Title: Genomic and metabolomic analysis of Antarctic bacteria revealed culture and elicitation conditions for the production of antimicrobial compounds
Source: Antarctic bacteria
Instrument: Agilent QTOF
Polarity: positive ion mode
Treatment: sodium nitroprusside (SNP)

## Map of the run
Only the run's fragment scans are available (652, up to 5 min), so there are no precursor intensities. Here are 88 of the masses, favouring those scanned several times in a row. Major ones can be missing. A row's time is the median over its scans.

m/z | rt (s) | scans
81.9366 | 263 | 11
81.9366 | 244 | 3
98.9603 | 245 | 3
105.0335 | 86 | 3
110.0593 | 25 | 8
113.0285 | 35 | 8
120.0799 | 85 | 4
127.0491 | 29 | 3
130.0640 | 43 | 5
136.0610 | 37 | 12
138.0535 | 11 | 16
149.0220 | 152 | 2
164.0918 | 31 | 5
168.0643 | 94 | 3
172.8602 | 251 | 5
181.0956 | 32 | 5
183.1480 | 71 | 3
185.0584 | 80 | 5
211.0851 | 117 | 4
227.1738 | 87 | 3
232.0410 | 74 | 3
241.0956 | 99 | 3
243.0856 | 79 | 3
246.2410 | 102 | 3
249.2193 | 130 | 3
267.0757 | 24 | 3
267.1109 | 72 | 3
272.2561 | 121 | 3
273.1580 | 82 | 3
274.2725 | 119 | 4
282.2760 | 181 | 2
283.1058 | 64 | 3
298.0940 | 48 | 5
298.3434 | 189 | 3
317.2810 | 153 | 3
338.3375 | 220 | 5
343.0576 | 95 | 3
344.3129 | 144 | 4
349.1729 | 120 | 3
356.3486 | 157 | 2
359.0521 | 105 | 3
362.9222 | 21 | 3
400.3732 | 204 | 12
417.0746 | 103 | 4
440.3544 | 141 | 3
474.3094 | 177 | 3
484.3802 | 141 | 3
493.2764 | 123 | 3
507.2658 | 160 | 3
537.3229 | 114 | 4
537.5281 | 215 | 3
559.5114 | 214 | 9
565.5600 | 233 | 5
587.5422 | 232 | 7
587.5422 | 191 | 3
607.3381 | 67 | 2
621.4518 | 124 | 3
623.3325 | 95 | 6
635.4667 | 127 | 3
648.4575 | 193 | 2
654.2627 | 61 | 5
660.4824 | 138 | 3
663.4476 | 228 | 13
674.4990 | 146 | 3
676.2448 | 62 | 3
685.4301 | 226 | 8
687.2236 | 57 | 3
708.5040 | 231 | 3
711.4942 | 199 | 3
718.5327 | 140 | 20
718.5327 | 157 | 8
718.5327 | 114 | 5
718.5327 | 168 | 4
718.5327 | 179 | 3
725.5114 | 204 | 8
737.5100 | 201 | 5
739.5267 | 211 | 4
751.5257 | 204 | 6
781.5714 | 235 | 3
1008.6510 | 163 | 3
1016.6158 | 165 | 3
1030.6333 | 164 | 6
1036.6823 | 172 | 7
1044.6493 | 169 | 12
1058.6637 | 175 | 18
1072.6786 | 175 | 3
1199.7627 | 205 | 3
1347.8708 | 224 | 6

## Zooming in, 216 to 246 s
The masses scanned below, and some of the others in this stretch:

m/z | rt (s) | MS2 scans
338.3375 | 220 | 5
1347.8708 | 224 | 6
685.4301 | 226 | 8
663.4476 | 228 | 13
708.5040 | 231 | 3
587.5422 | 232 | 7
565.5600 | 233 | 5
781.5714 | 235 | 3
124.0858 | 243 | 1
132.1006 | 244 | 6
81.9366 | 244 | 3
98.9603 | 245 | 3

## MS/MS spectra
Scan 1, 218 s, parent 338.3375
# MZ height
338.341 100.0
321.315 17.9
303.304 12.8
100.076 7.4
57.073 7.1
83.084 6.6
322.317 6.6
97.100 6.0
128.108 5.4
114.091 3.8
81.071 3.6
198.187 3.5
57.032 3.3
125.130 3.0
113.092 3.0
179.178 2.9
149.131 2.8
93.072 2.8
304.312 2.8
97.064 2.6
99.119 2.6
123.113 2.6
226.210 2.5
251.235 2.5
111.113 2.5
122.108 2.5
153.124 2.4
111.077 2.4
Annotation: Tentatively the lipid FA 22:1 amide (C22H43NO, [M+H]+). Confidence 0.58.
Peak assignments:
- m/z 57.032 C3H5O+
- m/z 83.084 C6H11+
- m/z 97.064 C6H9O+
- m/z 97.100 C7H13+
- m/z 100.076 C5H10NO+
- m/z 114.091 C6H12NO+
- m/z 128.108 C7H14NO+
- m/z 149.131 C11H17+
- m/z 179.178 C13H23+
- m/z 251.235 C17H31O+ (loss of C5H13N)
- m/z 303.304 C22H39+ (loss of H2O + NH3)
- m/z 321.315 C22H41O+ (loss of NH3)
- m/z 338.341 C22H44NO+ (precursor)

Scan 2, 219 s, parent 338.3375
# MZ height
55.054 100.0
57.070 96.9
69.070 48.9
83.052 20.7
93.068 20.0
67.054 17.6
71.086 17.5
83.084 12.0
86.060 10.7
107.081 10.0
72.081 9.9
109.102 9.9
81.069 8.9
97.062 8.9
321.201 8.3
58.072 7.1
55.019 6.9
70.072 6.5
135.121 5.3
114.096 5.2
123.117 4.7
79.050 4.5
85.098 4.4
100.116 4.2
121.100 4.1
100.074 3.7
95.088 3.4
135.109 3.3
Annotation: C22H44NO+; most likely C22H43NO as [M+H]+. No structure assigned. Confidence 0.93. Class: Fatty Acyls.
Peak assignments:
- m/z 55.019 C3H3O+
- m/z 55.054 C4H7+
- m/z 57.070 C4H9+
- m/z 67.054 C5H7+
- m/z 69.070 C5H9+
- m/z 71.086 C5H11+
- m/z 72.081 C4H10N+
- m/z 81.069 C6H9+
- m/z 83.084 C6H11+
- m/z 86.060 C4H8NO+
- m/z 93.068 C7H9+
- m/z 109.102 C8H13+
- m/z 121.100 C9H13+
- m/z 123.117 C9H15+

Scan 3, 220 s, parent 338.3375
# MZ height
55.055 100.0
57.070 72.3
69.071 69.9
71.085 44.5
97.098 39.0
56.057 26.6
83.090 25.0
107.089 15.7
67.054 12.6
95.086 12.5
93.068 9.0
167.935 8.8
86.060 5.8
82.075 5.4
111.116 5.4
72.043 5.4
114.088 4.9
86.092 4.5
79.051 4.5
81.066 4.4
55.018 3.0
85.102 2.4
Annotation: Ion formula C22H44NO+; adduct and structure open. Confidence 1.00. Class: Fatty Acyls.
Peak assignments:
- m/z 55.055 C4H7+
- m/z 57.070 C4H9+
- m/z 67.054 C5H7+
- m/z 69.071 C5H9+
- m/z 71.085 C5H11+
- m/z 72.043 C3H6NO+
- m/z 86.060 C4H8NO+
- m/z 93.068 C7H9+
- m/z 95.086 C7H11+
- m/z 111.116 C8H15+

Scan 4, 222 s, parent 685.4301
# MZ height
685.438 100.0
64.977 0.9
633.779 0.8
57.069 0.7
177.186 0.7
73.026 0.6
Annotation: Ion formula C42H63NaO4P+; adduct and structure open. Another ion of the same compound would help confirm this.

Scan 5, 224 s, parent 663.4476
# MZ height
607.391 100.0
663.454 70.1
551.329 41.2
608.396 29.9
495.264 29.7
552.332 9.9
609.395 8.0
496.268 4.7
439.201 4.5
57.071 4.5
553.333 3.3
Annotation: Neutral formula C42H63O4P ([M+H]+); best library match Tris(2,4-di-tert-butylphenyl)phosphate, SMILES CC(C)(C)c1ccc(OP(=O)(Oc2ccc(C(C)(C)C)cc2C(C)(C)C)Oc2ccc(C(C)(C)C)cc2C(C)(C)C)c(C(C)(C)C)c1. Belongs to Organic acids and derivatives / Organic phosphoric acids and derivatives.
Peak assignments:
- m/z 439.201 C26H32O4P+
- m/z 495.264 C30H40O4P+
- m/z 551.329 C34H48O4P+
- m/z 607.391 C38H56O4P+ (loss of C4H8)
- m/z 663.454 C42H64O4P+ (precursor)

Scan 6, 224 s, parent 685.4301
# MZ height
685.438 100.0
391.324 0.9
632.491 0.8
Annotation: Elutes with scan 5, and the two masses fit one molecule, C42H63O4P, as [M+H]+ there and [M+Na]+ here. The ion is then C42H63NaO4P+.

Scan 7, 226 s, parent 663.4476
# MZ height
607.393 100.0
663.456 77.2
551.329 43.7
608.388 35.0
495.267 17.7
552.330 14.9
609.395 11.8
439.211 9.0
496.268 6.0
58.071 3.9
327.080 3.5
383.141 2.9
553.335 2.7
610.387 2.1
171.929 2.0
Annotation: C42H63O4P, seen as [M+H]+. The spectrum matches Tris(2,4-di-tert-butylphenyl)phosphate, CC(C)(C)c1ccc(OP(=O)(Oc2ccc(C(C)(C)C)cc2C(C)(C)C)Oc2ccc(C(C)(C)C)cc2C(C)(C)C)c(C(C)(C)C)c1 (MSI level 2). (Organic acids and derivatives / Organic phosphoric acids and derivatives).
Peak assignments:
- m/z 383.141 C22H24O4P+
- m/z 495.267 C30H40O4P+
- m/z 551.329 C34H48O4P+
- m/z 607.393 C38H56O4P+ (loss of C4H8)
- m/z 663.456 C42H64O4P+ (precursor)

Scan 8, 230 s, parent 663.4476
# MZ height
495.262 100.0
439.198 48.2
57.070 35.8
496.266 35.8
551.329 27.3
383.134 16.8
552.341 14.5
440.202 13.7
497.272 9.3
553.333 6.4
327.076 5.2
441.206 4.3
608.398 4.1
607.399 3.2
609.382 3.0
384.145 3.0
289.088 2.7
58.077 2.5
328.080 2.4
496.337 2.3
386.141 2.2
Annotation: Ion formula C42H64O4P+; adduct and structure open. Confidence 0.95. Class: Organic phosphoric acids and derivatives.
Peak assignments:
- m/z 57.070 C4H9+
- m/z 327.076 C18H16O4P+
- m/z 439.198 C26H32O4P+
- m/z 495.262 C30H40O4P+
- m/z 551.329 C34H48O4P+

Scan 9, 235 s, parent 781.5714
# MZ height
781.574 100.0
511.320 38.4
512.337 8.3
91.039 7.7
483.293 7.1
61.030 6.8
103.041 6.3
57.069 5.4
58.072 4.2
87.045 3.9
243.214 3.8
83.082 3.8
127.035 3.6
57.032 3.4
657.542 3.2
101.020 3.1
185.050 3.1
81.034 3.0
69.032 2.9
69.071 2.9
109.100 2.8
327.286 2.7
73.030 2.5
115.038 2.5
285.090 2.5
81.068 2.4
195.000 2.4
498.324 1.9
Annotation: Small ions: 87.045 C4H7O2+, 73.030 C3H5O2+, 69.071 C5H9+, 57.069 C4H9+, 57.032 C3H5O+.

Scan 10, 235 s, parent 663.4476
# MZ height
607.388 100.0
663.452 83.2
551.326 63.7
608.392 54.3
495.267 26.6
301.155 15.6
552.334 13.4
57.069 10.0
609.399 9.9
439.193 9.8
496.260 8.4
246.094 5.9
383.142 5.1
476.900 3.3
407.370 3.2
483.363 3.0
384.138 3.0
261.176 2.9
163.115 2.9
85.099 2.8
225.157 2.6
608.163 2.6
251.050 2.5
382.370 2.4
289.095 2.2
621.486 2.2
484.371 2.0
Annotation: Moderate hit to Tris(2,4-di-tert-butylphenyl)phosphate, CC(C)(C)c1ccc(OP(=O)(Oc2ccc(C(C)(C)C)cc2C(C)(C)C)Oc2ccc(C(C)(C)C)cc2C(C)(C)C)c(C(C)(C)C)c1; C42H63O4P as [M+H]+. The formula is firmer than the structure.
Peak assignments:
- m/z 383.142 C22H24O4P+
- m/z 495.267 C30H40O4P+
- m/z 551.326 C34H48O4P+
- m/z 607.388 C38H56O4P+ (loss of C4H8)
- m/z 609.399 C38H58O4P+ (loss of C4H6)
- m/z 663.452 C42H64O4P+ (precursor)

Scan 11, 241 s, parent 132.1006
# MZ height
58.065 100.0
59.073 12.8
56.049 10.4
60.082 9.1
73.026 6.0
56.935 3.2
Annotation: Ion formula C6H14NO2+; adduct and structure open. Confidence 1.00.
Peak assignments:
- m/z 56.049 C3H6N+ (loss of C3H8O2)
- m/z 58.065 C3H8N+ (loss of C3H6O2)
- m/z 60.082 C3H10N+ (loss of C3H4O2)
Structure candidates, most likely first:
- 0.04 (2-hydroxy-3-oxopropyl)-trimethylazanium, C[N+](C)(C)CC(O)C=O as [M]+
- 0.04 acetyloxymethyl(trimethyl)azanium, CC(=O)OC[N+](C)(C)C as [M]+
- 0.04 Beta-alanine betaine, C[N+](C)(C)CCC(=O)[O-] as [M]+
- 0.88 other

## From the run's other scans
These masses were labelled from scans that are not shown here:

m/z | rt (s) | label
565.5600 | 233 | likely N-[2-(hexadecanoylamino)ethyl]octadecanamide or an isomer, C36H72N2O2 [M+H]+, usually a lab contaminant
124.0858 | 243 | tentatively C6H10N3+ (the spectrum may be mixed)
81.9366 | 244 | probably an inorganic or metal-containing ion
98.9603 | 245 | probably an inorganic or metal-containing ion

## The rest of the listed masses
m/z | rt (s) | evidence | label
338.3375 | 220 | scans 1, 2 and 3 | tentatively FA 22:1 amide, C22H43NO [M+H]+, usually a lab contaminant
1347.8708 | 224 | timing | probably [2M+Na]+ of the molecule that gives 663.4476 (putatively Tris(2,4-di-tert-butylphenyl)phosphate), usually a lab contaminant
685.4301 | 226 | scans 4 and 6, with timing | probably [M+Na]+ of the molecule that gives 663.4476 (putatively Tris(2,4-di-tert-butylphenyl)phosphate), usually a lab contaminant
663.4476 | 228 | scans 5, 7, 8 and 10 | putatively Tris(2,4-di-tert-butylphenyl)phosphate, C42H63O4P [M+H]+, usually a lab contaminant
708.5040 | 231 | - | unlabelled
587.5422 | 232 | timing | probably [M+Na]+ of the molecule that gives 565.5600 (likely N-[2-(hexadecanoylamino)ethyl]octadecanamide or an isomer), usually a lab contaminant
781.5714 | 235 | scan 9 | unlabelled
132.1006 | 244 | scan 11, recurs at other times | C6H14NO2+ (perhaps background, or a peak's tail)

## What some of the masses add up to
- At 228 s, 3 masses probably come from one molecule, putatively Tris(2,4-di-tert-butylphenyl)phosphate (C42H63O4P), usually a lab contaminant: 663.4476 [M+H]+, 685.4301 [M+Na]+ and 1347.8708 [2M+Na]+.
- At 233 s, 2 masses probably come from one molecule, likely N-[2-(hexadecanoylamino)ethyl]octadecanamide or an isomer (C36H72N2O2), usually a lab contaminant: 565.5600 [M+H]+ and 587.5422 [M+Na]+.